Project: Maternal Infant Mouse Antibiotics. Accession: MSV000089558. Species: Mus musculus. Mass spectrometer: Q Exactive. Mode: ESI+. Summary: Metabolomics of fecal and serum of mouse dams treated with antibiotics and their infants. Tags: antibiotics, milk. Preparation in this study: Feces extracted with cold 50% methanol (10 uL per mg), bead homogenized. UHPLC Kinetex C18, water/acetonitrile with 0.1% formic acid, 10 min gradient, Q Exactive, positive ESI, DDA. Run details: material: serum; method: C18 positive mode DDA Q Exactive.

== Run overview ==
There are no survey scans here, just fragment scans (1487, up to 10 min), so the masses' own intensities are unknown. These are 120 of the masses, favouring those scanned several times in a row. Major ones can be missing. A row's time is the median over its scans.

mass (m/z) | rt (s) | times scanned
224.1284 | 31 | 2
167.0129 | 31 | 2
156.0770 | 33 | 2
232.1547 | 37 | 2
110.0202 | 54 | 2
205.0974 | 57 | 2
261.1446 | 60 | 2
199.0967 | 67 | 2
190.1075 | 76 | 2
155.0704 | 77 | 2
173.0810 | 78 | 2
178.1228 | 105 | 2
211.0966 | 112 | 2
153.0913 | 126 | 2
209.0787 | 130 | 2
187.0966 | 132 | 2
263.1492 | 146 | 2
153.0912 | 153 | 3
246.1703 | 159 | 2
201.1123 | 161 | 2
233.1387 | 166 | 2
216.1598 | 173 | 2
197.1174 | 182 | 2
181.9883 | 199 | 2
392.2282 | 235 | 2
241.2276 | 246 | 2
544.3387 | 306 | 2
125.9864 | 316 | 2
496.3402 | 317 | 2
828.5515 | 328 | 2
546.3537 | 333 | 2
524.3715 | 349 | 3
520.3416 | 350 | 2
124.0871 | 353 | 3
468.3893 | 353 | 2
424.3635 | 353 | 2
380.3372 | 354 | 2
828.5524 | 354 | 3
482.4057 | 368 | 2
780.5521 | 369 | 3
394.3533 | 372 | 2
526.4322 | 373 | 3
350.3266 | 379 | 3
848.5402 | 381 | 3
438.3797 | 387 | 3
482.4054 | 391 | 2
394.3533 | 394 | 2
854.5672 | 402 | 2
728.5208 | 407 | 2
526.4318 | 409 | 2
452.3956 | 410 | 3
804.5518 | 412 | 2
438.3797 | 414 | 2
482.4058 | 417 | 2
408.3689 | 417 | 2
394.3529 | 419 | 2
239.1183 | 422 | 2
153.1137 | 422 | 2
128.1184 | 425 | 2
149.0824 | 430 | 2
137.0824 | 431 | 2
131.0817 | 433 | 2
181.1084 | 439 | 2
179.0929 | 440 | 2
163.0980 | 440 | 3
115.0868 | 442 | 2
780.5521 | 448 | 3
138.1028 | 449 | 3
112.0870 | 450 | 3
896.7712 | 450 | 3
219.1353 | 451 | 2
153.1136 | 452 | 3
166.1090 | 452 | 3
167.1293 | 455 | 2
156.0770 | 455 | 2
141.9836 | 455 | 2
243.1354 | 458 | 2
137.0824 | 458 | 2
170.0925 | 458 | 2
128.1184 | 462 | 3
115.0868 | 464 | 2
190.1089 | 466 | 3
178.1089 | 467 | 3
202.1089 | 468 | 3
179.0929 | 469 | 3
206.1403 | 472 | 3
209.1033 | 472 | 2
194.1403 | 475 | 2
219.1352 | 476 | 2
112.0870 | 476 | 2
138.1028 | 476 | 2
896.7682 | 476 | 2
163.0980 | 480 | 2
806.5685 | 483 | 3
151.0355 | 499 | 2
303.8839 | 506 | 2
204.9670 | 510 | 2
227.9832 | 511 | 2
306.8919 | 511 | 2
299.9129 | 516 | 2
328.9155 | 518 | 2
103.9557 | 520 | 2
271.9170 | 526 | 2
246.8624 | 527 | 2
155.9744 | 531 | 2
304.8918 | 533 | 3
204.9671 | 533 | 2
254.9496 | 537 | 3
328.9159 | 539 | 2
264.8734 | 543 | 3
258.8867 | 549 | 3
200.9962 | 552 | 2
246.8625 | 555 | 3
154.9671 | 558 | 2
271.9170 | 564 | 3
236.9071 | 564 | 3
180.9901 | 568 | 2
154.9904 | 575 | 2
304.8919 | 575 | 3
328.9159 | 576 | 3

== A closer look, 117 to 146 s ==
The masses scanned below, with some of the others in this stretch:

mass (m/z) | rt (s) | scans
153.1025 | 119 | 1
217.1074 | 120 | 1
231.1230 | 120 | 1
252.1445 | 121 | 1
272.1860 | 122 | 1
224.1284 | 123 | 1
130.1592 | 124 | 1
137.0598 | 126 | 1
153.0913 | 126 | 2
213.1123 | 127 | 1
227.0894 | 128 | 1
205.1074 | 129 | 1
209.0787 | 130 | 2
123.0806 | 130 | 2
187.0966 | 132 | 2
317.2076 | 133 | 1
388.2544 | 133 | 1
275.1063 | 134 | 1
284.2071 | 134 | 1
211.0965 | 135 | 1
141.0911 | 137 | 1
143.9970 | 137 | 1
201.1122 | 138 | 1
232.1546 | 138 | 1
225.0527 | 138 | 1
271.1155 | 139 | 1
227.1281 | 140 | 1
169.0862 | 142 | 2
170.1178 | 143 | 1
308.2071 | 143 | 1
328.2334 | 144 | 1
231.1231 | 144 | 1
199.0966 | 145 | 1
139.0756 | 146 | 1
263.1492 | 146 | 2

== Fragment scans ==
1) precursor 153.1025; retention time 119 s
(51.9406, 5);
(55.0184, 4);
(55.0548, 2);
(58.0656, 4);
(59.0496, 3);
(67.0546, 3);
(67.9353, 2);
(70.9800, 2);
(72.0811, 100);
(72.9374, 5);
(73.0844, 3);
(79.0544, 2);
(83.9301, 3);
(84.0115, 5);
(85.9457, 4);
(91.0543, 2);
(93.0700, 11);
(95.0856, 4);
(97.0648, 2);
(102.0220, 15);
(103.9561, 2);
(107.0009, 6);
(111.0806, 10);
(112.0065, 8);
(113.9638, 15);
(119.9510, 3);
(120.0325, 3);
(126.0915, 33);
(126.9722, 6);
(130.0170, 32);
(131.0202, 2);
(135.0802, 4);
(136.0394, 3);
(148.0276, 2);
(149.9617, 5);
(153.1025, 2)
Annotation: [M+H-H2O]+ of C8H14N2O2; best candidate, uncertain: Levetiracetam, CCC(C(N)=O)N1CCCC1=O. (p = 0.54).
Peaks:
  m/z 55.0184 C3H3O+ (C5H10N2 lost)
  m/z 58.0656 C3H8N+ (C5H5NO lost)
  m/z 72.0811 C4H10N+ (C4H3NO lost)
  m/z 93.0700 C7H9+ (CH4N2O lost)
  m/z 95.0856 C7H11+ (CH2N2O lost)
  m/z 111.0806 C7H11O+ (CH2N2 lost)
  m/z 126.0915 C7H12NO+ (HCN lost)
  m/z 153.1025 C8H13N2O+ (precursor)
Candidates for C8H14N2O2 [M+H-H2O]+, with the chance of each:
  Levetiracetam, CCC(C(N)=O)N1CCCC1=O: 0.54
  other: 0.46

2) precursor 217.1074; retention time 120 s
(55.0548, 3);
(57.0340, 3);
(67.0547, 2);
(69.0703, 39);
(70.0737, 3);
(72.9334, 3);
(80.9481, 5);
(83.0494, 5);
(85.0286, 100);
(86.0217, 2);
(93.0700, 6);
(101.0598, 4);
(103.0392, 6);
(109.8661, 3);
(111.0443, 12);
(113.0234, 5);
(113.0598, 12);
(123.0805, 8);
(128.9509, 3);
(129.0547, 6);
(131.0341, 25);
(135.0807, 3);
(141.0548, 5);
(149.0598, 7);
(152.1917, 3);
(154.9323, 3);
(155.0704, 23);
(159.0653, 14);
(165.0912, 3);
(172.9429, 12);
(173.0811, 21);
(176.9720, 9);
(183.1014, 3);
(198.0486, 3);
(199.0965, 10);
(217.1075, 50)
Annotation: Ion formula C10H17O5+; adduct and structure open. (p = 0.99).
Peaks:
  m/z 69.0703 C5H9+
  m/z 83.0494 C5H7O+
  m/z 85.0286 C4H5O2+
  m/z 93.0700 C7H9+
  m/z 103.0392 C4H7O3+
  m/z 111.0443 C6H7O2+
  m/z 113.0234 C5H5O3+
  m/z 113.0598 C6H9O2+
  m/z 123.0805 C8H11O+ (C2H6O4 lost)
  m/z 129.0547 C6H9O3+ (C4H8O2 lost)
  m/z 131.0341 C5H7O4+ (C5H10O lost)
  m/z 141.0548 C7H9O3+ (C3H8O2 lost)
  m/z 149.0598 C9H9O2+
  m/z 155.0704 C8H11O3+ (C2H6O2 lost)
  m/z 159.0653 C7H11O4+ (C3H6O lost)
  m/z 173.0811 C8H13O4+ (C2H4O lost)
  m/z 199.0965 C10H15O4+ (H2O lost)
  m/z 217.1075 C10H17O5+ (precursor)

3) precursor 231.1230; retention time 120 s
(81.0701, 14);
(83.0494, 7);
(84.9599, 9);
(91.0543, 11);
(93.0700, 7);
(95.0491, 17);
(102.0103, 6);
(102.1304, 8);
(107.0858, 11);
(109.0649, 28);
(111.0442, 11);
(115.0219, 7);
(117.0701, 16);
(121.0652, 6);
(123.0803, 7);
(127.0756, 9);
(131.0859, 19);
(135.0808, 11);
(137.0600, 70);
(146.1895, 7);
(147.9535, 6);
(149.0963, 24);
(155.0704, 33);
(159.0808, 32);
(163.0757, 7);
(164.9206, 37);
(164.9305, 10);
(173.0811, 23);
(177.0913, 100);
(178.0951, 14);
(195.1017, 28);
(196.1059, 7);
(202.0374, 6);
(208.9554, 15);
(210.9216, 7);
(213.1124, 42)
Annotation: Likely formula C11H18O5 ([M+H]+, ion C11H19O5+). This scan alone may not settle the call. (p = 0.80).
Peaks:
  m/z 81.0701 C6H9+
  m/z 83.0494 C5H7O+
  m/z 91.0543 C7H7+
  m/z 93.0700 C7H9+
  m/z 95.0491 C6H7O+
  m/z 107.0858 C8H11+
  m/z 109.0649 C7H9O+
  m/z 111.0442 C6H7O2+
  m/z 117.0701 C9H9+
  m/z 121.0652 C8H9O+
  m/z 123.0803 C8H11O+
  m/z 127.0756 C7H11O2+
  m/z 131.0859 C10H11+
  m/z 135.0808 C9H11O+
  m/z 137.0600 C8H9O2+
  m/z 149.0963 C10H13O+
  m/z 155.0704 C8H11O3+ (C3H8O2 lost)
  m/z 159.0808 C11H11O+
  m/z 163.0757 C10H11O2+
  m/z 173.0811 C8H13O4+ (C3H6O lost)
  m/z 177.0913 C11H13O2+ (3 H2O lost)
  m/z 195.1017 C11H15O3+ (2 H2O lost)
  m/z 213.1124 C11H17O4+ (H2O lost)

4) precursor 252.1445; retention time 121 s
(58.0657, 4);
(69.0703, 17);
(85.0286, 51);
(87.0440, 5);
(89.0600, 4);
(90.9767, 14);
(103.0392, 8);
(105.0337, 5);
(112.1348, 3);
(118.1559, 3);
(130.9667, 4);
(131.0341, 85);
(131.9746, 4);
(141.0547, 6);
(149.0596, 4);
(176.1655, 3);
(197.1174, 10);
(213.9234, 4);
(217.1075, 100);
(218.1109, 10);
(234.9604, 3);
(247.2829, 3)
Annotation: Likely formula C10H18O6 ([M+NH4]+, ion C10H22NO6+). (p = 0.97).
Peaks:
  m/z 69.0703 C5H9+
  m/z 85.0286 C4H5O2+
  m/z 87.0440 C4H7O2+
  m/z 103.0392 C4H7O3+
  m/z 105.0337 C7H5O+
  m/z 131.0341 C5H7O4+
  m/z 141.0547 C7H9O3+
  m/z 217.1075 C10H17O5+ (H2O + NH3 lost)

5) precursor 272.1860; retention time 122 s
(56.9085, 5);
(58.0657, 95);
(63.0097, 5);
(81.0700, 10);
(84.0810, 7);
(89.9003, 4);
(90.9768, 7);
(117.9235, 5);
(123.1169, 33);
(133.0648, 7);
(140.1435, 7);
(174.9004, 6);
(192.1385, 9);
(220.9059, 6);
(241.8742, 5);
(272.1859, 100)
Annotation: Likely formula C14H25NO4 ([M+H]+, ion C14H26NO4+). (p = 0.94). Likely class: Fatty Acyls.
Peaks:
  m/z 58.0657 C3H8N+
  m/z 81.0700 C6H9+
  m/z 84.0810 C5H10N+
  m/z 123.1169 C9H15+
  m/z 133.0648 C9H9O+
  m/z 140.1435 C9H18N+
  m/z 192.1385 C12H18NO+
  m/z 272.1859 C14H26NO4+ (precursor)
Candidates for C14H25NO4 [M+H]+, with the chance of each:
  COC(=O)CCC(=O)OC1CC(C)(C)NC(C)(C)C1: 0.25
  CC1(C)CC(OC(=O)CCCC(=O)O)CC(C)(C)N1: 0.23
  CC(CC(=O)OC1CC(C)(C)NC(C)(C)C1)C(=O)O: 0.04
  other: 0.48

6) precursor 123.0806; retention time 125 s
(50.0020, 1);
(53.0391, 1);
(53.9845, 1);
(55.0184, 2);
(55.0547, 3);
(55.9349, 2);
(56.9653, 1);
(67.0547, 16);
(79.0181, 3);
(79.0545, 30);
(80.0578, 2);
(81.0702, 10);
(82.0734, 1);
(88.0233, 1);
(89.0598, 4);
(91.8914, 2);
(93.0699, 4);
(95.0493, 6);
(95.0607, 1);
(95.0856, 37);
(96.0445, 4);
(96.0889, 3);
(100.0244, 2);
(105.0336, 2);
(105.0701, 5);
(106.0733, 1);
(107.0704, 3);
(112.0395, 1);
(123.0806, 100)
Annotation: Ion formula C8H11O+; adduct and structure open. (p = 1.00).
Peaks:
  m/z 55.0184 C3H3O+ (C5H8 lost)
  m/z 55.0547 C4H7+ (C4H4O lost)
  m/z 67.0547 C5H7+ (C3H4O lost)
  m/z 79.0181 C5H3O+ (C3H8 lost)
  m/z 79.0545 C6H7+ (C2H4O lost)
  m/z 81.0702 C6H9+ (C2H2O lost)
  m/z 93.0699 C7H9+ (CH2O lost)
  m/z 95.0493 C6H7O+ (C2H4 lost)
  m/z 95.0856 C7H11+ (CO lost)
  m/z 105.0701 C8H9+ (H2O lost)
  m/z 123.0806 C8H11O+ (precursor)

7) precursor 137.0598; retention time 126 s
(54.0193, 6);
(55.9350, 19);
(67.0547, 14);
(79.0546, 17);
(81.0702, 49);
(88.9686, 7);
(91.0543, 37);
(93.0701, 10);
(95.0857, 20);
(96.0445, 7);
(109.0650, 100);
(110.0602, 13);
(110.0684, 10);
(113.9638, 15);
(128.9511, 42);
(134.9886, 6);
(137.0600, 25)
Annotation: Ion formula C8H9O2+; adduct and structure open. (p = 1.00).
Peaks:
  m/z 67.0547 C5H7+ (C3H2O2 lost)
  m/z 79.0546 C6H7+ (C2H2O2 lost)
  m/z 81.0702 C6H9+ (C2O2 lost)
  m/z 91.0543 C7H7+ (CH2O2 lost)
  m/z 93.0701 C7H9+ (CO2 lost)
  m/z 109.0650 C7H9O+ (CO lost)
  m/z 137.0600 C8H9O2+ (precursor)

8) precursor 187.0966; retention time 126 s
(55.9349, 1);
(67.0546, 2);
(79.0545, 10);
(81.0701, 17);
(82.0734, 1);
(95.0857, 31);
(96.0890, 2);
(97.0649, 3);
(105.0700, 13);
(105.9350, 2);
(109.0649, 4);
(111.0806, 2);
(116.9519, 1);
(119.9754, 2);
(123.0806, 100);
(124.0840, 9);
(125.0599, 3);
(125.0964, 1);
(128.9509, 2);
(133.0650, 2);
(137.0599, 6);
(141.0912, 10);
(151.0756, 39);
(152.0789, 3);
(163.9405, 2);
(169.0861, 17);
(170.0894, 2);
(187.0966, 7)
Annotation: Ion formula C9H15O4+; adduct and structure open. (p = 1.00).
Peaks:
  m/z 79.0545 C6H7+
  m/z 81.0701 C6H9+
  m/z 95.0857 C7H11+ (C2H4O4 lost)
  m/z 105.0700 C8H9+
  m/z 109.0649 C7H9O+ (C2H6O3 lost)
  m/z 123.0806 C8H11O+ (CH2O2 + H2O lost)
  m/z 137.0599 C8H9O2+
  m/z 141.0912 C8H13O2+ (CH2O2 lost)
  m/z 151.0756 C9H11O2+ (2 H2O lost)
  m/z 169.0861 C9H13O3+ (H2O lost)
  m/z 187.0966 C9H15O4+ (precursor)

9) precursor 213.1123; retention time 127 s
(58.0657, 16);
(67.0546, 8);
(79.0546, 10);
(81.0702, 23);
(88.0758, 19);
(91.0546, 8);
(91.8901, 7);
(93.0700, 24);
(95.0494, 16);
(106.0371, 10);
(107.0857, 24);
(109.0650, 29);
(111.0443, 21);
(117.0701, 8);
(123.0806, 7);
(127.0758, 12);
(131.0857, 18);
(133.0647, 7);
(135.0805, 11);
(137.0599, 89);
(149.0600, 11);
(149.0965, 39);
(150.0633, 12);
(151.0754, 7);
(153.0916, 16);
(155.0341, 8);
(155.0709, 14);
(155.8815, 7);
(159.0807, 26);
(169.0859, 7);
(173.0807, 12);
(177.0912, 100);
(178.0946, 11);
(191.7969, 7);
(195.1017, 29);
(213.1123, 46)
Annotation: Ion formula C11H17O4+; adduct and structure open. (p = 1.00).
Peaks:
  m/z 67.0546 C5H7+
  m/z 79.0546 C6H7+
  m/z 81.0702 C6H9+
  m/z 91.0546 C7H7+
  m/z 93.0700 C7H9+
  m/z 95.0494 C6H7O+
  m/z 107.0857 C8H11+
  m/z 109.0650 C7H9O+
  m/z 111.0443 C6H7O2+
  m/z 117.0701 C9H9+
  m/z 123.0806 C8H11O+ (C3H6O3 lost)
  m/z 127.0758 C7H11O2+ (C4H6O2 lost)
  m/z 131.0857 C10H11+
  m/z 133.0647 C9H9O+
  m/z 135.0805 C9H11O+ (C2H6O3 lost)
  m/z 137.0599 C8H9O2+ (C3H8O2 lost)
  m/z 149.0600 C9H9O2+
  m/z 149.0965 C10H13O+ (CH2O2 + H2O lost)
  m/z 151.0754 C9H11O2+ (C2H6O2 lost)
  m/z 153.0916 C9H13O2+ (C2H4O2 lost)
  m/z 155.0341 C7H7O4+ (C4H10 lost)
  m/z 155.0709 C8H11O3+ (C3H6O lost)
  m/z 159.0807 C11H11O+ (3 H2O lost)
  m/z 169.0859 C9H13O3+ (C2H4O lost)
  m/z 173.0807 C8H13O4+ (C3H4 lost)
  m/z 177.0912 C11H13O2+ (2 H2O lost)
  m/z 195.1017 C11H15O3+ (H2O lost)
  m/z 213.1123 C11H17O4+ (precursor)

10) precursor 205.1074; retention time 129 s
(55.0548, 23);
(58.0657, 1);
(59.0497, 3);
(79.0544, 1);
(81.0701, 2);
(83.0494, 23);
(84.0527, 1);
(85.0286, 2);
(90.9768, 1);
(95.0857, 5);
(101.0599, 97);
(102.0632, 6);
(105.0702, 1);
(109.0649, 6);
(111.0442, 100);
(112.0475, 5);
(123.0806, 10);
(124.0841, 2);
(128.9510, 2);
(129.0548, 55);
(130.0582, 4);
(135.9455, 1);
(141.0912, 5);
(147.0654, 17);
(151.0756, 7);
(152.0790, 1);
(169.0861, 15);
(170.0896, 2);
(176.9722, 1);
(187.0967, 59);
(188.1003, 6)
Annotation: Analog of adipic acid (O=C(O)CCCCC(=O)O); mass difference +58.0419, +C3H6O. (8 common, 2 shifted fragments) Formula C9H16O5, [M+H]+. The scaffold is a hypothesis.
Peaks:
  m/z 55.0548 C4H7+
  m/z 59.0497 C3H7O+
  m/z 83.0494 C5H7O+
  m/z 85.0286 C4H5O2+
  m/z 101.0599 C5H9O2+
  m/z 111.0442 C6H7O2+
  m/z 129.0548 C6H9O3+ (C3H8O2 lost)
  m/z 141.0912 C8H13O2+ (CH2O2 + H2O lost)
  m/z 147.0654 C6H11O4+ (C3H6O lost)
  m/z 169.0861 C9H13O3+ (2 H2O lost)
  m/z 187.0967 C9H15O4+ (H2O lost)

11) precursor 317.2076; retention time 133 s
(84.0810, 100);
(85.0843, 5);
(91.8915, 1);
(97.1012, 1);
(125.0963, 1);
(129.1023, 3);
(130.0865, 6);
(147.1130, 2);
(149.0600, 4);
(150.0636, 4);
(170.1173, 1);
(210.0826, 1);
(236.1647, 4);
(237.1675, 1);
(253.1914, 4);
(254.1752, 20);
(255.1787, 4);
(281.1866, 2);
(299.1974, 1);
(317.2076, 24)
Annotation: Likely formula C15H28N2O5 ([M+H]+, ion C15H29N2O5+). (p = 0.98).
Peaks:
  m/z 84.0810 C5H10N+
  m/z 130.0865 C6H12NO2+
  m/z 149.0600 C9H9O2+
  m/z 253.1914 C14H25N2O2+ (CH2O2 + H2O lost)
  m/z 254.1752 C14H24NO3+ (CH5NO2 lost)
  m/z 317.2076 C15H29N2O5+ (precursor)
Candidates for C15H28N2O5 [M+H]+, with the chance of each:
  9-[[(5S)-5-amino-5-carboxypentyl]amino]-9-oxononanoic acid, NC(CCCCNC(=O)CCCCCCCC(=O)O)C(=O)O: 0.34
  9-[[(1S)-5-amino-1-carboxypentyl]amino]-9-oxononanoic acid, NCCCCC(NC(=O)CCCCCCCC(=O)O)C(=O)O (in silico): 0.13
  other: 0.53

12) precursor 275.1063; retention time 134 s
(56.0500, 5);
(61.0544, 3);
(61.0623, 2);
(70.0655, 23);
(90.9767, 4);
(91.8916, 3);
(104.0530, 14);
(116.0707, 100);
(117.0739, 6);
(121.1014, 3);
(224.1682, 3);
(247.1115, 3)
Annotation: Likely formula C11H18N2O4S ([M+H]+, ion C11H19N2O4S+). (p = 0.99). Likely class: Carboxylic acids and derivatives.
Peaks:
  m/z 56.0500 C3H6N+
  m/z 70.0655 C4H8N+
  m/z 104.0530 C4H10NS+
  m/z 116.0707 C5H10NO2+
Candidates for C11H18N2O4S [M+H]+, with the chance of each:
  CSCCC(NC=O)C(=O)N1CCCC1C(=O)O (in silico): 0.23
  other: 0.77

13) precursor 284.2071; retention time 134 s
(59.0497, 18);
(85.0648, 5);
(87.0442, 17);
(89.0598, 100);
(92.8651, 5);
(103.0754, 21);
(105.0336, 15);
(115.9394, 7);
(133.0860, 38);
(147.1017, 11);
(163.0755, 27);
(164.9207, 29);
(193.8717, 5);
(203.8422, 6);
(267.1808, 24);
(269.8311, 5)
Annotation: Likely formula C12H26O6 ([M+NH4]+, ion C12H30NO6+). (p = 0.94). Likely class: Organooxygen compounds.
Peaks:
  m/z 59.0497 C3H7O+
  m/z 85.0648 C5H9O+
  m/z 87.0442 C4H7O2+
  m/z 89.0598 C4H9O2+
  m/z 103.0754 C5H11O2+
  m/z 105.0336 C7H5O+
  m/z 133.0860 C6H13O3+
  m/z 147.1017 C7H15O3+
  m/z 267.1808 C12H27O6+ (NH3 lost)
Candidates for C12H26O6 [M+NH4]+, with the chance of each:
  CC(CO)OCC(C)OCCOCCOCCO (in silico): 0.05
  CC(O)COC(C)COCCOCCOCCO (in silico): 0.05
  COCCOCCOCCOCCOC(C)CO: 0.03
  other: 0.87

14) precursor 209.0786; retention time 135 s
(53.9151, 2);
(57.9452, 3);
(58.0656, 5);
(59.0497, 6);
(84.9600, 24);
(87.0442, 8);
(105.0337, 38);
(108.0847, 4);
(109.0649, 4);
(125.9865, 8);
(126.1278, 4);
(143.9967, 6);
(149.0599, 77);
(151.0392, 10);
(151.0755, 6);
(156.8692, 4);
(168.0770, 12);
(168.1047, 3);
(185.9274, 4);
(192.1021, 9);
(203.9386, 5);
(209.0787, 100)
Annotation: Ion formula C9H14NaO4+; adduct and structure open. Another ion of the same compound would help confirm this. (p = 0.97).
Peaks:
  m/z 59.0497 C3H7O+
  m/z 87.0442 C4H7O2+
  m/z 105.0337 C7H5O+
  m/z 109.0649 C7H9O+
  m/z 149.0599 C9H9O2+
  m/z 151.0755 C9H11O2+
  m/z 209.0787 C9H14NaO4+ (precursor)

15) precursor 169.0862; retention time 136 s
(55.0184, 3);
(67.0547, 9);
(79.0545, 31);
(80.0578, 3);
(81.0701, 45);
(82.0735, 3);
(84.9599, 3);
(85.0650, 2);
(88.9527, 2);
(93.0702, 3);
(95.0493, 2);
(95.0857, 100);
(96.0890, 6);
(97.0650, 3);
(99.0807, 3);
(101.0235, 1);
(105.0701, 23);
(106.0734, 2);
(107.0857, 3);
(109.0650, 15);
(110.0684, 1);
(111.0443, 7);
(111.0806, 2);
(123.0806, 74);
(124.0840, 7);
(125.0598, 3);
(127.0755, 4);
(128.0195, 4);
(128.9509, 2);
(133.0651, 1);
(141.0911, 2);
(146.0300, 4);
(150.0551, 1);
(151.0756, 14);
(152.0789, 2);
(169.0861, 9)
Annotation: Ion formula C9H13O3+; adduct and structure open. (p = 1.00).
Peaks:
  m/z 67.0547 C5H7+
  m/z 79.0545 C6H7+ (C3H6O3 lost)
  m/z 81.0701 C6H9+ (C3H4O3 lost)
  m/z 95.0857 C7H11+ (C2H2O3 lost)
  m/z 105.0701 C8H9+ (CH2O2 + H2O lost)
  m/z 109.0650 C7H9O+ (C2H4O2 lost)
  m/z 111.0443 C6H7O2+ (C3H6O lost)
  m/z 123.0806 C8H11O+ (CH2O2 lost)
  m/z 151.0756 C9H11O2+ (H2O lost)
  m/z 169.0861 C9H13O3+ (precursor)

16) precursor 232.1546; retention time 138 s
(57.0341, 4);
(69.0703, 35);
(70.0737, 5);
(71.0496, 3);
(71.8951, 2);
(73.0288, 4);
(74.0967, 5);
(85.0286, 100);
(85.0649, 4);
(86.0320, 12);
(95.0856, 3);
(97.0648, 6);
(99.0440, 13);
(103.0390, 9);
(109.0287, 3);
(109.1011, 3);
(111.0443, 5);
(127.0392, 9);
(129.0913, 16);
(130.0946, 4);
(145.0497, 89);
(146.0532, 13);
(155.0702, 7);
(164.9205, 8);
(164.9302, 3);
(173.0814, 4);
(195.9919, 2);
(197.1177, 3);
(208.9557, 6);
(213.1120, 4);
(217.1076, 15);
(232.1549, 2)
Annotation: Ion formula C11H22NO4+; adduct and structure open. (p = 1.00).
Peaks:
  m/z 57.0341 C3H5O+
  m/z 69.0703 C5H9+
  m/z 73.0288 C3H5O2+
  m/z 85.0286 C4H5O2+
  m/z 85.0649 C5H9O+
  m/z 97.0648 C6H9O+
  m/z 99.0440 C5H7O2+
  m/z 103.0390 C4H7O3+
  m/z 111.0443 C6H7O2+
  m/z 127.0392 C6H7O3+
  m/z 129.0913 C7H13O2+
  m/z 145.0497 C6H9O4+ (C5H13N lost)
  m/z 155.0702 C8H11O3+
  m/z 173.0814 C8H13O4+ (C3H9N lost)
  m/z 232.1549 C11H22NO4+ (precursor)

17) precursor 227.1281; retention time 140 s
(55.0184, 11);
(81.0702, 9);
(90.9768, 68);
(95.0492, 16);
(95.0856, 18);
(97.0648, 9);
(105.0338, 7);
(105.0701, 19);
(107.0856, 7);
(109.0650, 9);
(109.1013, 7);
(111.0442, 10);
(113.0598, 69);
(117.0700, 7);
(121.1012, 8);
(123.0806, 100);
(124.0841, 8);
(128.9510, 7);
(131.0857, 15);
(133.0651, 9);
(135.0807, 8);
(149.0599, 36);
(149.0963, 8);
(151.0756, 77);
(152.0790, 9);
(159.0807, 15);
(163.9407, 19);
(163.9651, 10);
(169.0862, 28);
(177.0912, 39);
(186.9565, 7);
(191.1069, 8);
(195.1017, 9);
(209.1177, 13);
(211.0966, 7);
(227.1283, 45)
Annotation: Ion formula C12H19O4+; adduct and structure open. (p = 1.00).
Peaks:
  m/z 55.0184 C3H3O+
  m/z 81.0702 C6H9+
  m/z 95.0492 C6H7O+
  m/z 95.0856 C7H11+
  m/z 97.0648 C6H9O+
  m/z 105.0338 C7H5O+
  m/z 105.0701 C8H9+
  m/z 107.0856 C8H11+
  m/z 109.0650 C7H9O+
  m/z 109.1013 C8H13+
  m/z 111.0442 C6H7O2+
  m/z 113.0598 C6H9O2+
  m/z 117.0700 C9H9+
  m/z 121.1012 C9H13+
  m/z 123.0806 C8H11O+
  m/z 131.0857 C10H11+
  m/z 133.0651 C9H9O+
  m/z 135.0807 C9H11O+ (C3H8O3 lost)
  m/z 149.0599 C9H9O2+
  m/z 149.0963 C10H13O+ (C2H6O3 lost)
  m/z 151.0756 C9H11O2+ (C3H8O2 lost)
  m/z 159.0807 C11H11O+
  m/z 169.0862 C9H13O3+ (C3H6O lost)
  m/z 177.0912 C11H13O2+
  m/z 191.1069 C12H15O2+ (2 H2O lost)
  m/z 195.1017 C11H15O3+ (CH4O lost)
  m/z 209.1177 C12H17O3+ (H2O lost)
  m/z 211.0966 C11H15O4+ (CH4 lost)
  m/z 227.1283 C12H19O4+ (precursor)

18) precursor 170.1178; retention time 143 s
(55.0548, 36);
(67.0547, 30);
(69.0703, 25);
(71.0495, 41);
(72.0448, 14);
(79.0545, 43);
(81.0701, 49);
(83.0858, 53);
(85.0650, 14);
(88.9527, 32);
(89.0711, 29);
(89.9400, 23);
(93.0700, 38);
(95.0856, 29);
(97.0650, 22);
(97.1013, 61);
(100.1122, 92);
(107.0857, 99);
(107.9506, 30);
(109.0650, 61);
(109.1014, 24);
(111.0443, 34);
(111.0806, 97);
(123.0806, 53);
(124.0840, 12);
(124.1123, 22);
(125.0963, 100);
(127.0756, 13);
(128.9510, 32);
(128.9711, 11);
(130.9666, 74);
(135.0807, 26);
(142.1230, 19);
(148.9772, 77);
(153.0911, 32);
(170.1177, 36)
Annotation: Ion formula C9H16NO2+; adduct and structure open. (p = 1.00).
Peaks:
  m/z 55.0548 C4H7+
  m/z 67.0547 C5H7+
  m/z 69.0703 C5H9+
  m/z 71.0495 C4H7O+ (C5H9NO lost)
  m/z 72.0448 C3H6NO+ (C6H10O lost)
  m/z 79.0545 C6H7+ (C3H9NO2 lost)
  m/z 81.0701 C6H9+ (C3H7NO2 lost)
  m/z 83.0858 C6H11+ (C3H5NO2 lost)
  m/z 85.0650 C5H9O+ (C4H7NO lost)
  m/z 93.0700 C7H9+ (C2H7NO2 lost)
  m/z 95.0856 C7H11+ (C2H5NO2 lost)
  m/z 97.0650 C6H9O+ (C3H7NO lost)
  m/z 97.1013 C7H13+ (C2H3NO2 lost)
  m/z 100.1122 C6H14N+ (C3H2O2 lost)
  m/z 107.0857 C8H11+ (CH5NO2 lost)
  m/z 109.0650 C7H9O+ (C2H7NO lost)
  m/z 109.1014 C8H13+ (CH3NO2 lost)
  m/z 111.0443 C6H7O2+ (C3H9N lost)
  m/z 111.0806 C7H11O+ (C2H5NO lost)
  m/z 123.0806 C8H11O+ (CH5NO lost)
  m/z 124.1123 C8H14N+ (CH2O2 lost)
  m/z 125.0963 C8H13O+ (CH3NO lost)
  m/z 127.0756 C7H11O2+ (C2H5N lost)
  m/z 135.0807 C9H11O+ (H2O + NH3 lost)
  m/z 142.1230 C8H16NO+ (CO lost)
  m/z 153.0911 C9H13O2+ (NH3 lost)
  m/z 170.1177 C9H16NO2+ (precursor)

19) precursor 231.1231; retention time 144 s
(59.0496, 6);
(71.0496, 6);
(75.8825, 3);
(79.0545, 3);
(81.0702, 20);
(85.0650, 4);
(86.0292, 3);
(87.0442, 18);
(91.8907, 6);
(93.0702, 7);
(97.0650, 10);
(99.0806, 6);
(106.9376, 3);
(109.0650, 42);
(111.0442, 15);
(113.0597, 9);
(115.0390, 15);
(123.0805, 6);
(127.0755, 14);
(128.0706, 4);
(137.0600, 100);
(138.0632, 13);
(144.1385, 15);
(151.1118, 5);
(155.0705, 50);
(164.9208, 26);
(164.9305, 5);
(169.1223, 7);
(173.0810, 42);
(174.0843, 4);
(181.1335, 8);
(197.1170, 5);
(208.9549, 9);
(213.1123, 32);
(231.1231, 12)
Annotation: Likely formula C11H18O5 ([M+H]+, ion C11H19O5+). (p = 0.79).
Peaks:
  m/z 59.0496 C3H7O+
  m/z 71.0496 C4H7O+
  m/z 81.0702 C6H9+
  m/z 87.0442 C4H7O2+
  m/z 93.0702 C7H9+
  m/z 97.0650 C6H9O+
  m/z 99.0806 C6H11O+
  m/z 109.0650 C7H9O+
  m/z 111.0442 C6H7O2+
  m/z 113.0597 C6H9O2+
  m/z 115.0390 C5H7O3+
  m/z 123.0805 C8H11O+
  m/z 127.0755 C7H11O2+
  m/z 137.0600 C8H9O2+
  m/z 151.1118 C10H15O+ (CH4O4 lost)
  m/z 155.0705 C8H11O3+ (C3H8O2 lost)
  m/z 169.1223 C10H17O2+ (CH2O3 lost)
  m/z 173.0810 C8H13O4+ (C3H6O lost)
  m/z 213.1123 C11H17O4+ (H2O lost)
  m/z 231.1231 C11H19O5+ (precursor)

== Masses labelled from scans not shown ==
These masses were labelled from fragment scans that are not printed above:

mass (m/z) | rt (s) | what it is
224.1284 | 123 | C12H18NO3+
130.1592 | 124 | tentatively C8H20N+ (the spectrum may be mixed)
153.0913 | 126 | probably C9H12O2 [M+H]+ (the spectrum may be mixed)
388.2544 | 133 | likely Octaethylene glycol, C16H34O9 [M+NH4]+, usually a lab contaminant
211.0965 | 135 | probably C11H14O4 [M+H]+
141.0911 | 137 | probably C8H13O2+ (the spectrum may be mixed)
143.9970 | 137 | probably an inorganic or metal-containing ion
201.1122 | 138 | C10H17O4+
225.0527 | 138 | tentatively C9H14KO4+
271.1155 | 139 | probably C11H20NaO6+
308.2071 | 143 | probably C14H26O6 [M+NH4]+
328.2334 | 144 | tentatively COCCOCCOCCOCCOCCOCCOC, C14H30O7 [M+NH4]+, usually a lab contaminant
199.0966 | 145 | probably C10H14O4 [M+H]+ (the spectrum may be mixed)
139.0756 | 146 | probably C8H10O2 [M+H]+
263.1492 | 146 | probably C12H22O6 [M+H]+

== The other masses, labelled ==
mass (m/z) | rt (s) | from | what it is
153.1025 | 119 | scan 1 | tentatively Levetiracetam, C8H14N2O2 [M+H-H2O]+
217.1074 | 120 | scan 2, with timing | probably [M+H-H2O]+ of the molecule that gives 252.1445 (C10H18O6)
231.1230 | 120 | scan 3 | probably C11H18O5 [M+H]+
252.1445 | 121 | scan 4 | probably C10H18O6 [M+NH4]+
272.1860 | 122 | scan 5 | probably C14H25NO4 [M+H]+
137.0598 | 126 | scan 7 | C8H9O2+
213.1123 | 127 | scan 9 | C11H17O4+
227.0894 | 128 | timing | probably [M+Na]+ of the molecule that gives 205.1074 (C9H16O5)
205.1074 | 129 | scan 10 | probably C9H16O5 [M+H]+
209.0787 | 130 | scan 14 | probably C9H14NaO4+
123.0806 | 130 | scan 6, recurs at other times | C8H11O+ (perhaps background, or a peak's tail)
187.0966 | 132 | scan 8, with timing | probably [M+H-H2O]+ of the molecule that gives 205.1074 (C9H16O5)
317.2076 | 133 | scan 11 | probably C15H28N2O5 [M+H]+
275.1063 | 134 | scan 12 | probably C11H18N2O4S [M+H]+
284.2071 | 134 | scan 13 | probably C12H26O6 [M+NH4]+
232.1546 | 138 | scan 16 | C11H22NO4+
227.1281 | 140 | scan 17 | C12H19O4+
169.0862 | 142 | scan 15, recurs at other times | C9H13O3+ (perhaps background, or a peak's tail)
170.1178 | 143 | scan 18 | C9H16NO2+
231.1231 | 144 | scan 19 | probably C11H18O5 [M+H]+

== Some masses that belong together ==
- At 121 s, 2 masses probably come from one molecule, C10H18O6: 252.1445 [M+NH4]+ and 217.1074 [M+H-H2O]+.
- At 129 s, 3 masses probably come from one molecule, C9H16O5: 205.1074 [M+H]+, 227.0894 [M+Na]+ and 187.0966 [M+H-H2O]+.